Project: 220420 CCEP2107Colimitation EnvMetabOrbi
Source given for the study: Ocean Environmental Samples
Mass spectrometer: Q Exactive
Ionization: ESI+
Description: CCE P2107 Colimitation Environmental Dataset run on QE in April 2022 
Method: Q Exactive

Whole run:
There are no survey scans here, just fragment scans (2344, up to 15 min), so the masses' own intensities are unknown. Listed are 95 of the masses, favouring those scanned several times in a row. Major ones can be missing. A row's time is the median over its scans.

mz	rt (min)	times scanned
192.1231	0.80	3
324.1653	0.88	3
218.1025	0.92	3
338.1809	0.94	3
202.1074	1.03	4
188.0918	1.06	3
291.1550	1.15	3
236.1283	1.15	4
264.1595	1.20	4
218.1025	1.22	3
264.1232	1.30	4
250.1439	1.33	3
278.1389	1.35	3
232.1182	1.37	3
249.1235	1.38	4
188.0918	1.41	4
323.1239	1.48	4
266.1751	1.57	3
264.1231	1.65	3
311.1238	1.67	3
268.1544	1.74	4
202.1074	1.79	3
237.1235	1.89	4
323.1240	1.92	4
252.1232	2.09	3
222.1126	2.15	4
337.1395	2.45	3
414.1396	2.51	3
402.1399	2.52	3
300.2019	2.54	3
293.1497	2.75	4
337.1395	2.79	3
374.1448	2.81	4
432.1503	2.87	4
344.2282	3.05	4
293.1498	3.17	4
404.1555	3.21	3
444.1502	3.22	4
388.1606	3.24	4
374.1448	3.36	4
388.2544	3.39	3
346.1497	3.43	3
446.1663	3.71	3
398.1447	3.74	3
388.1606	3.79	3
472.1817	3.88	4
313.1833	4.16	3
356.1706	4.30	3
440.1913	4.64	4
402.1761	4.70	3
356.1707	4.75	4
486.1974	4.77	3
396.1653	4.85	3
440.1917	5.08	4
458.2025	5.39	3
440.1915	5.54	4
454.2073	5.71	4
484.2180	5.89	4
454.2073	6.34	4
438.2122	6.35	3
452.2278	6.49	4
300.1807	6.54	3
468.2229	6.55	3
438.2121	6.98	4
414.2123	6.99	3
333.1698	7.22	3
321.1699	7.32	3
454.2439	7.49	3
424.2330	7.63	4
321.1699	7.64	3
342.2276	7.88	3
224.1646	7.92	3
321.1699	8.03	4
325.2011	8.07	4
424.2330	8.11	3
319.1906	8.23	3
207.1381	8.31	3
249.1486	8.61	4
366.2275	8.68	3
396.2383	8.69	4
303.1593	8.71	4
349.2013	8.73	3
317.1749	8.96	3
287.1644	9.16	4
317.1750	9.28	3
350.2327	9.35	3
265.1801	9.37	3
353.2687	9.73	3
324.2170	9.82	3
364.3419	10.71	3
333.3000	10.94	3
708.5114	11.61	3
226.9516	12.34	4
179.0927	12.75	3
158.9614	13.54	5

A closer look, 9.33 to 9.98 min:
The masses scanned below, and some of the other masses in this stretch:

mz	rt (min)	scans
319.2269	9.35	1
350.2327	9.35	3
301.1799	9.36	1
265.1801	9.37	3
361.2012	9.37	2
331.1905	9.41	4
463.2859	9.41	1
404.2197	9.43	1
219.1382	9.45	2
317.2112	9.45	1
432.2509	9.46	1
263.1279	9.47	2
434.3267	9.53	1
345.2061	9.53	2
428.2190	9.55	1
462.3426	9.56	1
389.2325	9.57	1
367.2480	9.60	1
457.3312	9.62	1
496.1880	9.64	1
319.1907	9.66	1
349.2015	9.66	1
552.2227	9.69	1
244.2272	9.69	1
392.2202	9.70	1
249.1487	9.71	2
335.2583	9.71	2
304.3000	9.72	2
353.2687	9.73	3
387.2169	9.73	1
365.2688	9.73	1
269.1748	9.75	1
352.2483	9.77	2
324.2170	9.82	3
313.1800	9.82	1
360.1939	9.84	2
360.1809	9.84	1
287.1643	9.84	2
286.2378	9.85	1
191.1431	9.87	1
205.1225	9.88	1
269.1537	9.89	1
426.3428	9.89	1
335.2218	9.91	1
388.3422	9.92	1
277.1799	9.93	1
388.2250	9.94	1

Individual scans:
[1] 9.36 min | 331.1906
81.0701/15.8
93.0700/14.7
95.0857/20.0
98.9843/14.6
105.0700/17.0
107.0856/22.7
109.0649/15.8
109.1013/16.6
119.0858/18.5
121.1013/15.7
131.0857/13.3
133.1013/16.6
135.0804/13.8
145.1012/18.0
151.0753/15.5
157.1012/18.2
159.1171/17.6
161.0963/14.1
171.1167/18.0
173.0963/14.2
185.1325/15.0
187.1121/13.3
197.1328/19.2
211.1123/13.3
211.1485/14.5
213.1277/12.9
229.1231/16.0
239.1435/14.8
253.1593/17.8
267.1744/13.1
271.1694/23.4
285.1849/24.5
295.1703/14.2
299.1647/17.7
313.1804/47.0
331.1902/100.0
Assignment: The ion is C20H27O4+. Confidence 1.00.
Assigned peaks: m/z 81.0701 C6H9+; m/z 93.0700 C7H9+; m/z 95.0857 C7H11+; m/z 105.0700 C8H9+; m/z 107.0856 C8H11+; m/z 109.0649 C7H9O+; m/z 109.1013 C8H13+; m/z 119.0858 C9H11+; m/z 131.0857 C10H11+; m/z 151.0753 C9H11O2+; m/z 157.1012 C12H13+; m/z 159.1171 C12H15+; m/z 161.0963 C11H13O+; m/z 171.1167 C13H15+; m/z 173.0963 C12H13O+; m/z 185.1325 C14H17+; m/z 187.1121 C13H15O+; m/z 197.1328 C15H17+; m/z 211.1123 C15H15O+; m/z 211.1485 C16H19+; m/z 213.1277 C15H17O+; m/z 229.1231 C15H17O2+; m/z 239.1435 C17H19O+; m/z 253.1593 C18H21O+; m/z 267.1744 C19H23O+; m/z 271.1694 C18H23O2+; m/z 285.1849 C19H25O2+; m/z 295.1703 C20H23O2+; m/z 299.1647 C19H23O3+; m/z 313.1804 C20H25O3+; m/z 331.1902 C20H27O4+ precursor

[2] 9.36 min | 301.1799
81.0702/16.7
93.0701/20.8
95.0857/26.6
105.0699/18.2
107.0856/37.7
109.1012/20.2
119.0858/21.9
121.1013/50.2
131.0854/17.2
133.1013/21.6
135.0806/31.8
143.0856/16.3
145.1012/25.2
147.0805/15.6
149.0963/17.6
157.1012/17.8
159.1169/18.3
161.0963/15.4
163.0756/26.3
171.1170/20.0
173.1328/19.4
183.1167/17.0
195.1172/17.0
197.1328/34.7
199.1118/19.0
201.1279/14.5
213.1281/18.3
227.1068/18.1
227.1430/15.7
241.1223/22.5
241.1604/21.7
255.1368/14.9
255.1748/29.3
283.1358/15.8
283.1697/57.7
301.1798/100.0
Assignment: The ion is C19H25O3+. Confidence 1.00.
Assigned peaks: m/z 81.0702 C6H9+; m/z 93.0701 C7H9+; m/z 95.0857 C7H11+; m/z 105.0699 C8H9+; m/z 107.0856 C8H11+; m/z 109.1012 C8H13+; m/z 119.0858 C9H11+; m/z 131.0854 C10H11+; m/z 143.0856 C11H11+; m/z 147.0805 C10H11O+; m/z 149.0963 C10H13O+; m/z 157.1012 C12H13+; m/z 159.1169 C12H15+; m/z 161.0963 C11H13O+; m/z 163.0756 C10H11O2+; m/z 171.1170 C13H15+; m/z 173.1328 C13H17+; m/z 183.1167 C14H15+; m/z 195.1172 C15H15+; m/z 197.1328 C15H17+; m/z 199.1118 C14H15O+; m/z 201.1279 C14H17O+; m/z 213.1281 C15H17O+; m/z 227.1068 C15H15O2+; m/z 227.1430 C16H19O+; m/z 241.1223 C16H17O2+; m/z 255.1748 C18H23O+; m/z 283.1697 C19H23O2+; m/z 301.1798 C19H25O3+ precursor

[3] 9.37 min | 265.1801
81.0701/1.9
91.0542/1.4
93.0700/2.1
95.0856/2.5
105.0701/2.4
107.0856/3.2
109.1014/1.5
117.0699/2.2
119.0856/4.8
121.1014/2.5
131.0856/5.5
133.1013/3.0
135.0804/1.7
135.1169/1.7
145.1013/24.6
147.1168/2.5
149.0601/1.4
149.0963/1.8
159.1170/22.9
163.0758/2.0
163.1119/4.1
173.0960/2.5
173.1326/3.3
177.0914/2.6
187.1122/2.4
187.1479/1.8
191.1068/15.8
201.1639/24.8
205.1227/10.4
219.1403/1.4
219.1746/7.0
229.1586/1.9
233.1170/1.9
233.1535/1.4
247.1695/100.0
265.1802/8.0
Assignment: The ion is C16H25O3+. Confidence 1.00.
Assigned peaks: m/z 119.0856 C9H11+; m/z 131.0856 C10H11+; m/z 159.1170 C12H15+; m/z 163.1119 C11H15O+; m/z 191.1068 C12H15O2+; m/z 201.1639 C15H21+; m/z 205.1227 C13H17O2+; m/z 219.1746 C15H23O+; m/z 247.1695 C16H23O2+; m/z 265.1802 C16H25O3+ precursor

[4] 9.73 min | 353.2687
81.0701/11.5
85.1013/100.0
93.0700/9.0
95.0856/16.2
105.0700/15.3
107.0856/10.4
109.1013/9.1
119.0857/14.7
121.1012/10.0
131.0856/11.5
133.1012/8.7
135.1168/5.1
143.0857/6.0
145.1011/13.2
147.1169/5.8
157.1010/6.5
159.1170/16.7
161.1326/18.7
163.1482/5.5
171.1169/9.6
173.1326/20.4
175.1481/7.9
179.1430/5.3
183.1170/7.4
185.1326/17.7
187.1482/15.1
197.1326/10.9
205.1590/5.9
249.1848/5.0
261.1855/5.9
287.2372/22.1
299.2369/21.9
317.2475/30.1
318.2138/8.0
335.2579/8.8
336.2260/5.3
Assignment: Likely formula C21H36O4 ([M+H]+, ion C21H37O4+). Confidence 0.87.
Assigned peaks: m/z 81.0701 C6H9+; m/z 85.1013 C6H13+; m/z 93.0700 C7H9+; m/z 95.0856 C7H11+; m/z 105.0700 C8H9+; m/z 107.0856 C8H11+; m/z 109.1013 C8H13+; m/z 119.0857 C9H11+; m/z 131.0856 C10H11+; m/z 135.1168 C10H15+; m/z 143.0857 C11H11+; m/z 147.1169 C11H15+; m/z 157.1010 C12H13+; m/z 159.1170 C12H15+; m/z 161.1326 C12H17+; m/z 163.1482 C12H19+; m/z 171.1169 C13H15+; m/z 173.1326 C13H17+; m/z 175.1481 C13H19+; m/z 179.1430 C12H19O+; m/z 183.1170 C14H15+; m/z 185.1326 C14H17+; m/z 187.1482 C14H19+; m/z 205.1590 C14H21O+; m/z 249.1848 C16H25O2+; m/z 287.2372 C20H31O+; m/z 299.2369 C21H31O+; m/z 317.2475 C21H33O2+; m/z 335.2579 C21H35O3+

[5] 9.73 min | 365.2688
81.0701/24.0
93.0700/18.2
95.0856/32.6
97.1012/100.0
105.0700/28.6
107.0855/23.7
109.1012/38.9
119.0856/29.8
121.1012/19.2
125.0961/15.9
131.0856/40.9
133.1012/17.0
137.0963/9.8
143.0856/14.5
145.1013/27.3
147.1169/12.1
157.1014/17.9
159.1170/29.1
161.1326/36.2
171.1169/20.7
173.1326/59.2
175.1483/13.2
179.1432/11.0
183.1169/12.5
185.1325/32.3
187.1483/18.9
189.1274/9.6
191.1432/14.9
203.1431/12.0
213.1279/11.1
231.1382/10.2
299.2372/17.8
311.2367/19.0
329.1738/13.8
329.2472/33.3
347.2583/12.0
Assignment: Likely formula C22H36O4 ([M+H]+, ion C22H37O4+). Confidence 0.86.
Assigned peaks: m/z 81.0701 C6H9+; m/z 93.0700 C7H9+; m/z 95.0856 C7H11+; m/z 97.1012 C7H13+; m/z 105.0700 C8H9+; m/z 107.0855 C8H11+; m/z 109.1012 C8H13+; m/z 119.0856 C9H11+; m/z 125.0961 C8H13O+; m/z 131.0856 C10H11+; m/z 137.0963 C9H13O+; m/z 143.0856 C11H11+; m/z 147.1169 C11H15+; m/z 157.1014 C12H13+; m/z 159.1170 C12H15+; m/z 161.1326 C12H17+; m/z 171.1169 C13H15+; m/z 173.1326 C13H17+; m/z 175.1483 C13H19+; m/z 179.1432 C12H19O+; m/z 183.1169 C14H15+; m/z 185.1325 C14H17+; m/z 187.1483 C14H19+; m/z 189.1274 C13H17O+; m/z 191.1432 C13H19O+; m/z 203.1431 C14H19O+; m/z 299.2372 C21H31O+; m/z 311.2367 C22H31O+; m/z 329.2472 C22H33O2+; m/z 347.2583 C22H35O3+

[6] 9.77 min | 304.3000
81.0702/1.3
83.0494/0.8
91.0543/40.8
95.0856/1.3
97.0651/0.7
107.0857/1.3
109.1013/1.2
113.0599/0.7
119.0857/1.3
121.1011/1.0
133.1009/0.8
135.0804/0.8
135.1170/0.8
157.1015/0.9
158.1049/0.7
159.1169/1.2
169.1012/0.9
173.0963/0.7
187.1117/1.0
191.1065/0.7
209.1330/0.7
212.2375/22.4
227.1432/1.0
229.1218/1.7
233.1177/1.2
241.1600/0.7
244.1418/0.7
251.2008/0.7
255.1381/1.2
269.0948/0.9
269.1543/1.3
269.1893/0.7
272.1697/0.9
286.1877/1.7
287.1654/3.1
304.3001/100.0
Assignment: [M]+ of C21H38N: Benzododecinium, CCCCCCCCCCCC[N+](C)(C)Cc1ccccc1, or an isomer much like it. Confidence 0.92. Class: Benzene and substituted derivatives.
Assigned peaks: m/z 91.0543 C7H7+; m/z 212.2375 C14H30N+; m/z 304.3001 C21H38N+ precursor

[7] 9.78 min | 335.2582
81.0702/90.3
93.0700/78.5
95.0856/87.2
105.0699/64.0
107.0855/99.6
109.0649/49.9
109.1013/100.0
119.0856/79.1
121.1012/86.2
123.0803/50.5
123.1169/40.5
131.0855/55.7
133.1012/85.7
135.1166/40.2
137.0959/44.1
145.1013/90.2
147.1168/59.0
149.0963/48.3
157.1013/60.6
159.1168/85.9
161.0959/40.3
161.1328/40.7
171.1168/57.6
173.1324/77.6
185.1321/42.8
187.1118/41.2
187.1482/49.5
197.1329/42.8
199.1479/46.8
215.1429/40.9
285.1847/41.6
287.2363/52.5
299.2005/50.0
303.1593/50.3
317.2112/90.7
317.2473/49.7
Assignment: Comes out with scan 4, and the two masses fit one molecule, C21H36O4, as [M+H]+ there and [M+H-H2O]+ here. That would make the ion C21H35O3+.
Assigned peaks: m/z 81.0702 C6H9+; m/z 93.0700 C7H9+; m/z 95.0856 C7H11+; m/z 105.0699 C8H9+; m/z 107.0855 C8H11+; m/z 109.0649 C7H9O+; m/z 109.1013 C8H13+; m/z 119.0856 C9H11+; m/z 123.0803 C8H11O+; m/z 123.1169 C9H15+; m/z 131.0855 C10H11+; m/z 135.1166 C10H15+; m/z 137.0959 C9H13O+; m/z 147.1168 C11H15+; m/z 149.0963 C10H13O+; m/z 157.1013 C12H13+; m/z 159.1168 C12H15+; m/z 161.0959 C11H13O+; m/z 161.1328 C12H17+; m/z 171.1168 C13H15+; m/z 173.1324 C13H17+; m/z 187.1482 C14H19+; m/z 287.2363 C20H31O+; m/z 317.2473 C21H33O2+

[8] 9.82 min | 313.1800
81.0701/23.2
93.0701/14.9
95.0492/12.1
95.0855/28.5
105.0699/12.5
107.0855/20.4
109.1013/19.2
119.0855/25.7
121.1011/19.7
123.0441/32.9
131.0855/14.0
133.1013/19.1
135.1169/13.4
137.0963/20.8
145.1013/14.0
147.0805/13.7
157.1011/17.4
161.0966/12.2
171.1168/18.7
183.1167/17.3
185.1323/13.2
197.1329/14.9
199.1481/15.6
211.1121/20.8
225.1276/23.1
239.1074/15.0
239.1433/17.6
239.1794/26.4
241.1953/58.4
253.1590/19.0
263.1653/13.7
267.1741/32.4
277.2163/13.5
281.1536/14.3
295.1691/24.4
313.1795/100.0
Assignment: The ion is C20H25O3+. Confidence 1.00.
Assigned peaks: m/z 81.0701 C6H9+; m/z 93.0701 C7H9+; m/z 95.0492 C6H7O+; m/z 95.0855 C7H11+; m/z 105.0699 C8H9+; m/z 107.0855 C8H11+; m/z 109.1013 C8H13+; m/z 119.0855 C9H11+; m/z 123.0441 C7H7O2+; m/z 131.0855 C10H11+; m/z 135.1169 C10H15+; m/z 137.0963 C9H13O+; m/z 147.0805 C10H11O+; m/z 157.1011 C12H13+; m/z 161.0966 C11H13O+; m/z 171.1168 C13H15+; m/z 183.1167 C14H15+; m/z 185.1323 C14H17+; m/z 197.1329 C15H17+; m/z 199.1481 C15H19+; m/z 211.1121 C15H15O+; m/z 225.1276 C16H17O+; m/z 239.1074 C16H15O2+; m/z 239.1433 C17H19O+; m/z 239.1794 C18H23+; m/z 241.1953 C18H25+; m/z 253.1590 C18H21O+; m/z 263.1653 C16H23O3+; m/z 267.1741 C19H23O+; m/z 281.1536 C19H21O2+; m/z 295.1691 C20H23O2+; m/z 313.1795 C20H25O3+ precursor

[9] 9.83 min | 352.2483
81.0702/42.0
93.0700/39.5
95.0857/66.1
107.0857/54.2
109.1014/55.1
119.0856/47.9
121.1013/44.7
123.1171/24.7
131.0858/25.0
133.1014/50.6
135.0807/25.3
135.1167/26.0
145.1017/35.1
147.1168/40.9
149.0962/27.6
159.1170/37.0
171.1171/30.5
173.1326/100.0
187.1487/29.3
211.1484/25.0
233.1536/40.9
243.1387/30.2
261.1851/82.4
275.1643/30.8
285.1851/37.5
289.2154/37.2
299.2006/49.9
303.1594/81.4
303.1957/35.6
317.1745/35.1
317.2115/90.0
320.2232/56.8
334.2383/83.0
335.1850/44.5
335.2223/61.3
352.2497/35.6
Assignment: The ion is C20H34NO4+. Confidence 1.00.
Assigned peaks: m/z 81.0702 C6H9+; m/z 93.0700 C7H9+; m/z 95.0857 C7H11+; m/z 107.0857 C8H11+; m/z 109.1014 C8H13+; m/z 119.0856 C9H11+; m/z 123.1171 C9H15+; m/z 131.0858 C10H11+; m/z 135.1167 C10H15+; m/z 147.1168 C11H15+; m/z 149.0962 C10H13O+; m/z 159.1170 C12H15+; m/z 171.1171 C13H15+; m/z 173.1326 C13H17+; m/z 187.1487 C14H19+; m/z 233.1536 C15H21O2+; m/z 261.1851 C17H25O2+; m/z 275.1643 C17H23O3+; m/z 285.1851 C19H25O2+; m/z 299.2006 C20H27O2+; m/z 303.1957 C19H27O3+; m/z 317.2115 C20H29O3+; m/z 320.2232 C19H30NO3+; m/z 334.2383 C20H32NO3+; m/z 335.2223 C20H31O4+; m/z 352.2497 C20H34NO4+ precursor

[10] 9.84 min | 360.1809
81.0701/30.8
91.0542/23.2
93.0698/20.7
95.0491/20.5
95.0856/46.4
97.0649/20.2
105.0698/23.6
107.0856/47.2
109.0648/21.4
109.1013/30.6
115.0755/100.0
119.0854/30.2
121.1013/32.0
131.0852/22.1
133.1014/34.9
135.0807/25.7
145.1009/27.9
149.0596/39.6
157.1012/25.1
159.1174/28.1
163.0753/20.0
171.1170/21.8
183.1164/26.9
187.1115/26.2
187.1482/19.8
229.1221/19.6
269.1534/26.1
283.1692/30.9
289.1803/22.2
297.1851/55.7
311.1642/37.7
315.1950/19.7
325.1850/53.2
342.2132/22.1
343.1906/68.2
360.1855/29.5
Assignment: The ion is C20H26NO5+. Confidence 0.93.
Assigned peaks: m/z 81.0701 C6H9+; m/z 91.0542 C7H7+; m/z 93.0698 C7H9+; m/z 95.0491 C6H7O+; m/z 95.0856 C7H11+; m/z 97.0649 C6H9O+; m/z 105.0698 C8H9+; m/z 107.0856 C8H11+; m/z 109.0648 C7H9O+; m/z 109.1013 C8H13+; m/z 115.0755 C6H11O2+; m/z 119.0854 C9H11+; m/z 131.0852 C10H11+; m/z 149.0596 C9H9O2+; m/z 157.1012 C12H13+; m/z 159.1174 C12H15+; m/z 163.0753 C10H11O2+; m/z 171.1170 C13H15+; m/z 183.1164 C14H15+; m/z 187.1115 C13H15O+; m/z 187.1482 C14H19+; m/z 229.1221 C15H17O2+; m/z 269.1534 C18H21O2+; m/z 283.1692 C19H23O2+; m/z 289.1803 C18H25O3+

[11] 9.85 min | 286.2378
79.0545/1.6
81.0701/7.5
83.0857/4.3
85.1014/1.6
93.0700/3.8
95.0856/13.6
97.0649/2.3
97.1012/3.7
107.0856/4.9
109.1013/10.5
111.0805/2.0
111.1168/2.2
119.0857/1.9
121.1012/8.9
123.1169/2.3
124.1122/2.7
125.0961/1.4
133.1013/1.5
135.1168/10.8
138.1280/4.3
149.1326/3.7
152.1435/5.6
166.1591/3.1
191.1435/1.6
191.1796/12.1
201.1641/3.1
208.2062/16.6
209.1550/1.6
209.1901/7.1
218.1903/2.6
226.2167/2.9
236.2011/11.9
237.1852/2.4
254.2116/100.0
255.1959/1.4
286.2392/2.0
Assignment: The ion is C16H32NO3+. Confidence 1.00.
Assigned peaks: m/z 81.0701 C6H9+; m/z 83.0857 C6H11+; m/z 95.0856 C7H11+; m/z 107.0856 C8H11+; m/z 109.1013 C8H13+; m/z 135.1168 C10H15+; m/z 138.1280 C9H16N+; m/z 152.1435 C10H18N+; m/z 191.1796 C14H23+; m/z 208.2062 C14H26N+; m/z 209.1901 C14H25O+; m/z 236.2011 C15H26NO+; m/z 254.2116 C15H28NO2+; m/z 286.2392 C16H32NO3+ precursor

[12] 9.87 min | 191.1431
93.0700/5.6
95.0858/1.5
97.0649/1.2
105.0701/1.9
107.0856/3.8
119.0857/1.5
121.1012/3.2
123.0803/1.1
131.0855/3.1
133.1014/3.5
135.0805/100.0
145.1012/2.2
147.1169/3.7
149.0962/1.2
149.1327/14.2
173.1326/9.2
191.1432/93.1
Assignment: The ion is C13H19O+. Confidence 1.00.
Assigned peaks: m/z 93.0700 C7H9+; m/z 149.1327 C11H17+; m/z 173.1326 C13H17+; m/z 191.1432 C13H19O+ precursor

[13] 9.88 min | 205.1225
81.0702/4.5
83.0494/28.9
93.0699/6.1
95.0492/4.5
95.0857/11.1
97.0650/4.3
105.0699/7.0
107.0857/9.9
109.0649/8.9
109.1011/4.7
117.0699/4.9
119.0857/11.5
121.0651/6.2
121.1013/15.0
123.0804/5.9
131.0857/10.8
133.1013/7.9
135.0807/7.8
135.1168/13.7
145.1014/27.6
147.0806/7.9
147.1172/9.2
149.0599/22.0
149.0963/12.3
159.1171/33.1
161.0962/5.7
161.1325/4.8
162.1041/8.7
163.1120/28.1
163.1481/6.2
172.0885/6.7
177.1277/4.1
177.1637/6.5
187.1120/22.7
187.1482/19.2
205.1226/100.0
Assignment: The ion is C13H17O2+. Confidence 0.99.
Assigned peaks: m/z 81.0702 C6H9+; m/z 83.0494 C5H7O+; m/z 93.0699 C7H9+; m/z 95.0492 C6H7O+; m/z 95.0857 C7H11+; m/z 97.0650 C6H9O+; m/z 105.0699 C8H9+; m/z 107.0857 C8H11+; m/z 109.0649 C7H9O+; m/z 109.1011 C8H13+; m/z 117.0699 C9H9+; m/z 119.0857 C9H11+; m/z 121.0651 C8H9O+; m/z 123.0804 C8H11O+; m/z 131.0857 C10H11+; m/z 135.1168 C10H15+; m/z 147.0806 C10H11O+; m/z 147.1172 C11H15+; m/z 149.0599 C9H9O2+; m/z 149.0963 C10H13O+; m/z 159.1171 C12H15+; m/z 161.0962 C11H13O+; m/z 161.1325 C12H17+; m/z 162.1041 C11H14O+•; m/z 163.1120 C11H15O+; m/z 172.0885 C12H12O+•; m/z 177.1277 C12H17O+; m/z 187.1120 C13H15O+; m/z 205.1226 C13H17O2+ precursor

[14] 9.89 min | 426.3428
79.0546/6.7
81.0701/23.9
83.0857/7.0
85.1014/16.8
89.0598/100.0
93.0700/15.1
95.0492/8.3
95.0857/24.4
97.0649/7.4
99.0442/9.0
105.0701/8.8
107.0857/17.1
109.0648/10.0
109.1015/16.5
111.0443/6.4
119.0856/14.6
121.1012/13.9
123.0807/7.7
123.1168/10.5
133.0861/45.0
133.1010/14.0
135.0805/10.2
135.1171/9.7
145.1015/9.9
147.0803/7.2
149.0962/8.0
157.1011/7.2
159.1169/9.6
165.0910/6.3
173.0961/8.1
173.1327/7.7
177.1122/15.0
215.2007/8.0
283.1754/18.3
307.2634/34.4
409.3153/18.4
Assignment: Likely formula C21H44O7 ([M+NH4]+, ion C21H48NO7+). Confidence 0.94. Class: Organooxygen compounds.
Candidates for C21H44O7 [M+NH4]+, with the chance of each: CCCCCCCCCOCCOCCOCCOCCOCCOCCO, p=0.49; something else, p=0.51
Assigned peaks: m/z 79.0546 C6H7+; m/z 81.0701 C6H9+; m/z 83.0857 C6H11+; m/z 85.1014 C6H13+; m/z 89.0598 C4H9O2+; m/z 93.0700 C7H9+; m/z 95.0492 C6H7O+; m/z 95.0857 C7H11+; m/z 97.0649 C6H9O+; m/z 99.0442 C5H7O2+; m/z 105.0701 C8H9+; m/z 107.0857 C8H11+; m/z 109.0648 C7H9O+; m/z 109.1015 C8H13+; m/z 111.0443 C6H7O2+; m/z 119.0856 C9H11+; m/z 123.0807 C8H11O+; m/z 123.1168 C9H15+; m/z 135.1171 C10H15+; m/z 147.0803 C10H11O+; m/z 149.0962 C10H13O+; m/z 157.1011 C12H13+; m/z 159.1169 C12H15+; m/z 165.0910 C10H13O2+; m/z 173.0961 C12H13O+; m/z 173.1327 C13H17+; m/z 177.1122 C8H17O4+; m/z 215.2007 C13H27O2+; m/z 283.1754 C12H27O7+; m/z 307.2634 C20H35O2+; m/z 409.3153 C21H45O7+

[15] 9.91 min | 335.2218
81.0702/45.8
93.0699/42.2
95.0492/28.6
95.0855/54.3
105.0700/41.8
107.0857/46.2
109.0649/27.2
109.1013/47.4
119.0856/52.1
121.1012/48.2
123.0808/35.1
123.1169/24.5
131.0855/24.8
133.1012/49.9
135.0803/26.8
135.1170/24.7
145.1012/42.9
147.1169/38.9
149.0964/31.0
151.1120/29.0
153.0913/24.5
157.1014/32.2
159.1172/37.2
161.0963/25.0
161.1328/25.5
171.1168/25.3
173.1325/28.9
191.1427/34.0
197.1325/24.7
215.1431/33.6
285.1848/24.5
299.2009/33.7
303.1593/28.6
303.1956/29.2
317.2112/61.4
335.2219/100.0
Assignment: The ion is C20H31O4+. Confidence 1.00.
Assigned peaks: m/z 81.0702 C6H9+; m/z 93.0699 C7H9+; m/z 95.0492 C6H7O+; m/z 95.0855 C7H11+; m/z 105.0700 C8H9+; m/z 107.0857 C8H11+; m/z 109.0649 C7H9O+; m/z 109.1013 C8H13+; m/z 119.0856 C9H11+; m/z 123.0808 C8H11O+; m/z 123.1169 C9H15+; m/z 131.0855 C10H11+; m/z 135.1170 C10H15+; m/z 147.1169 C11H15+; m/z 149.0964 C10H13O+; m/z 151.1120 C10H15O+; m/z 153.0913 C9H13O2+; m/z 157.1014 C12H13+; m/z 159.1172 C12H15+; m/z 161.0963 C11H13O+; m/z 161.1328 C12H17+; m/z 171.1168 C13H15+; m/z 173.1325 C13H17+; m/z 191.1427 C13H19O+; m/z 215.1431 C15H19O+; m/z 285.1848 C19H25O2+; m/z 299.2009 C20H27O2+; m/z 303.1956 C19H27O3+; m/z 317.2112 C20H29O3+; m/z 335.2219 C20H31O4+ precursor

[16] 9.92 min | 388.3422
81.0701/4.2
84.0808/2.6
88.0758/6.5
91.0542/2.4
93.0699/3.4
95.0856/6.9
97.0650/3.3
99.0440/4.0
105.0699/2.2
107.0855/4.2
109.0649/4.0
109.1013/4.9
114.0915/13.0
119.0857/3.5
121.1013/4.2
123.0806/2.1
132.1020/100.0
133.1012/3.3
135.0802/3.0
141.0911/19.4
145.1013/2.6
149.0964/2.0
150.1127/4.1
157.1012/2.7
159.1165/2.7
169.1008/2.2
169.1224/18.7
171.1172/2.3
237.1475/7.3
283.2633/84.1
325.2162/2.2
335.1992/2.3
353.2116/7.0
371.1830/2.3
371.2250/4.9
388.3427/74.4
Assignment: Likely formula C22H45NO4 ([M+H]+, ion C22H46NO4+). Confidence 0.95. Class: Fatty Acyls.
Candidates for C22H45NO4 [M+H]+, with the chance of each: 2-[bis(2-hydroxyethyl)amino]ethyl hexadecanoate, CCCCCCCCCCCCCCCC(=O)OCCN(CCO)CCO, p=0.43; something else, p=0.57
Assigned peaks: m/z 81.0701 C6H9+; m/z 88.0758 C4H10NO+; m/z 95.0856 C7H11+; m/z 99.0440 C5H7O2+; m/z 107.0855 C8H11+; m/z 109.1013 C8H13+; m/z 114.0915 C6H12NO+; m/z 132.1020 C6H14NO2+; m/z 141.0911 C8H13O2+; m/z 150.1127 C6H16NO3+; m/z 169.1224 C10H17O2+; m/z 283.2633 C18H35O2+; m/z 388.3427 C22H46NO4+ precursor

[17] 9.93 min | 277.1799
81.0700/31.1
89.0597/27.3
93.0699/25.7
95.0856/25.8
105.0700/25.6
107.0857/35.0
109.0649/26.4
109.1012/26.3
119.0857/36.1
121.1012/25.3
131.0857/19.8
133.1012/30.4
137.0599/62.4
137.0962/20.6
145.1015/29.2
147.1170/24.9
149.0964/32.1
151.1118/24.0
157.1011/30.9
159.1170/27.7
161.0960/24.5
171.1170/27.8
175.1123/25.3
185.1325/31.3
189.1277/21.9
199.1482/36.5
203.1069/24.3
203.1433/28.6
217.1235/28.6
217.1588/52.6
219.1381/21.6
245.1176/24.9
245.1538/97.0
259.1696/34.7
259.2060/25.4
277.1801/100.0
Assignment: The ion is C17H25O3+. Confidence 1.00.
Assigned peaks: m/z 81.0700 C6H9+; m/z 93.0699 C7H9+; m/z 95.0856 C7H11+; m/z 105.0700 C8H9+; m/z 107.0857 C8H11+; m/z 109.0649 C7H9O+; m/z 109.1012 C8H13+; m/z 119.0857 C9H11+; m/z 131.0857 C10H11+; m/z 137.0599 C8H9O2+; m/z 137.0962 C9H13O+; m/z 147.1170 C11H15+; m/z 149.0964 C10H13O+; m/z 151.1118 C10H15O+; m/z 157.1011 C12H13+; m/z 159.1170 C12H15+; m/z 161.0960 C11H13O+; m/z 171.1170 C13H15+; m/z 175.1123 C12H15O+; m/z 185.1325 C14H17+; m/z 189.1277 C13H17O+; m/z 199.1482 C15H19+; m/z 203.1069 C13H15O2+; m/z 203.1433 C14H19O+; m/z 217.1235 C14H17O2+; m/z 217.1588 C15H21O+; m/z 219.1381 C14H19O2+; m/z 245.1538 C16H21O2+; m/z 259.1696 C17H23O2+; m/z 277.1801 C17H25O3+ precursor

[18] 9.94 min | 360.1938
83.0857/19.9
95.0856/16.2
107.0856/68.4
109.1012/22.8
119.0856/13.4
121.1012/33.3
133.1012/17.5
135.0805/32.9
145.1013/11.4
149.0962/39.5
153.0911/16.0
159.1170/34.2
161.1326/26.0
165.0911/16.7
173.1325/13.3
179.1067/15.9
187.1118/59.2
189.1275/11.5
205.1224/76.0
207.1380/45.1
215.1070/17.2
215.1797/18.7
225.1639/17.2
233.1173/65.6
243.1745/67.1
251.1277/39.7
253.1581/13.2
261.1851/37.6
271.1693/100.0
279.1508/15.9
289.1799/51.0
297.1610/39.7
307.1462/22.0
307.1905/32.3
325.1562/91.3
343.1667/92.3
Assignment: The ion is C18H31ClNO4+. Confidence 0.91.
Assigned peaks: m/z 83.0857 C6H11+; m/z 95.0856 C7H11+; m/z 107.0856 C8H11+; m/z 109.1012 C8H13+; m/z 119.0856 C9H11+; m/z 149.0962 C10H13O+; m/z 153.0911 C9H13O2+; m/z 159.1170 C12H15+; m/z 161.1326 C12H17+; m/z 165.0911 C10H13O2+; m/z 173.1325 C13H17+; m/z 179.1067 C11H15O2+; m/z 187.1118 C13H15O+; m/z 189.1275 C13H17O+; m/z 207.1380 C13H19O2+; m/z 215.1797 C16H23+; m/z 225.1639 C17H21+; m/z 243.1745 C17H23O+; m/z 261.1851 C17H25O2+; m/z 279.1508 C17H24ClO+; m/z 297.1610 C17H26ClO2+; m/z 307.1462 C18H24ClO2+; m/z 325.1562 C18H26ClO3+; m/z 343.1667 C18H28ClO4+

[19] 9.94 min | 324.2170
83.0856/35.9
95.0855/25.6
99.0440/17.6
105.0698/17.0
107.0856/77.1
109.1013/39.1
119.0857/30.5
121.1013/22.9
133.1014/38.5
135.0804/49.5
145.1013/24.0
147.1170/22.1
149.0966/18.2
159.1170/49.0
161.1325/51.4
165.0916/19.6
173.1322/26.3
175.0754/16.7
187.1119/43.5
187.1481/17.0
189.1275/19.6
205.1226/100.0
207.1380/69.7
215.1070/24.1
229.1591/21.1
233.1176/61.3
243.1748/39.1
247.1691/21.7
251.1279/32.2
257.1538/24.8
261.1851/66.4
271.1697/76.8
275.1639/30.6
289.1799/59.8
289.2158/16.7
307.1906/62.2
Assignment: Likely formula C18H26O4 ([M+NH4]+, ion C18H30NO4+). Confidence 0.98.
Assigned peaks: m/z 83.0856 C6H11+; m/z 95.0855 C7H11+; m/z 99.0440 C5H7O2+; m/z 105.0698 C8H9+; m/z 107.0856 C8H11+; m/z 109.1013 C8H13+; m/z 119.0857 C9H11+; m/z 147.1170 C11H15+; m/z 149.0966 C10H13O+; m/z 159.1170 C12H15+; m/z 161.1325 C12H17+; m/z 165.0916 C10H13O2+; m/z 173.1322 C13H17+; m/z 175.0754 C11H11O2+; m/z 187.1481 C14H19+; m/z 189.1275 C13H17O+; m/z 205.1226 C13H17O2+; m/z 207.1380 C13H19O2+; m/z 229.1591 C16H21O+; m/z 243.1748 C17H23O+; m/z 247.1691 C16H23O2+; m/z 251.1279 C14H19O4+; m/z 257.1538 C17H21O2+; m/z 261.1851 C17H25O2+; m/z 271.1697 C18H23O2+; m/z 275.1639 C17H23O3+; m/z 289.1799 C18H25O3+; m/z 307.1906 C18H27O4+

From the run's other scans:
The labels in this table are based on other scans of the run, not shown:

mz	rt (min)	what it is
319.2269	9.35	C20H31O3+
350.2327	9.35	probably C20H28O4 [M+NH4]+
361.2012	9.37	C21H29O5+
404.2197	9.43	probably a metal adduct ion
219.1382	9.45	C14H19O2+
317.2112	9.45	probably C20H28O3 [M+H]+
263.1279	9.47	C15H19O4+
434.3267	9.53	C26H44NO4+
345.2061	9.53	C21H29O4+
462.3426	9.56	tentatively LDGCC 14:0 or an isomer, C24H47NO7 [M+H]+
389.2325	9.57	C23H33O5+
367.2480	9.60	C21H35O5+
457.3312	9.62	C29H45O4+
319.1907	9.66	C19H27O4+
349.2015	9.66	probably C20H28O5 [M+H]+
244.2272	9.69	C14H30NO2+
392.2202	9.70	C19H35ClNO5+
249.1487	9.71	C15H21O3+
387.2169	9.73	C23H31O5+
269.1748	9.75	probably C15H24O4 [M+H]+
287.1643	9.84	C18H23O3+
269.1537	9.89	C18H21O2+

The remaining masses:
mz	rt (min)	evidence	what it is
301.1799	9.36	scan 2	C19H25O3+
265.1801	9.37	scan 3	C16H25O3+
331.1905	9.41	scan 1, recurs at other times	C20H27O4+ (perhaps background, or a peak's tail)
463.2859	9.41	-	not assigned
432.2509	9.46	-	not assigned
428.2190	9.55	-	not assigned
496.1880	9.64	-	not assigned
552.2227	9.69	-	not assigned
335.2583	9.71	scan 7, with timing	probably [M+H-H2O]+ of the molecule that gives 353.2687 (C21H36O4)
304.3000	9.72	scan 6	Benzododecinium or an isomer, C21H38N [M]+, usually a lab contaminant
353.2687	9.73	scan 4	probably C21H36O4 [M+H]+
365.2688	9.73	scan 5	probably C22H36O4 [M+H]+
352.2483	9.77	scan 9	C20H34NO4+
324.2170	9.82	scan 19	probably C18H26O4 [M+NH4]+
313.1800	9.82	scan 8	C20H25O3+
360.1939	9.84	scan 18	C18H31ClNO4+
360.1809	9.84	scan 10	C20H26NO5+
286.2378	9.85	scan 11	C16H32NO3+
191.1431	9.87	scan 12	C13H19O+
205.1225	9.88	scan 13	C13H17O2+
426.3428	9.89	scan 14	probably C21H44O7 [M+NH4]+
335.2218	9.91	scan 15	C20H31O4+
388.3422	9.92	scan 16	probably C22H45NO4 [M+H]+
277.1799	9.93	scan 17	C17H25O3+
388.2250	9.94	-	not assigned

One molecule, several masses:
- At 9.73 min, 2 masses probably come from one molecule, C21H36O4: 353.2687 [M+H]+ and 335.2583 [M+H-H2O]+.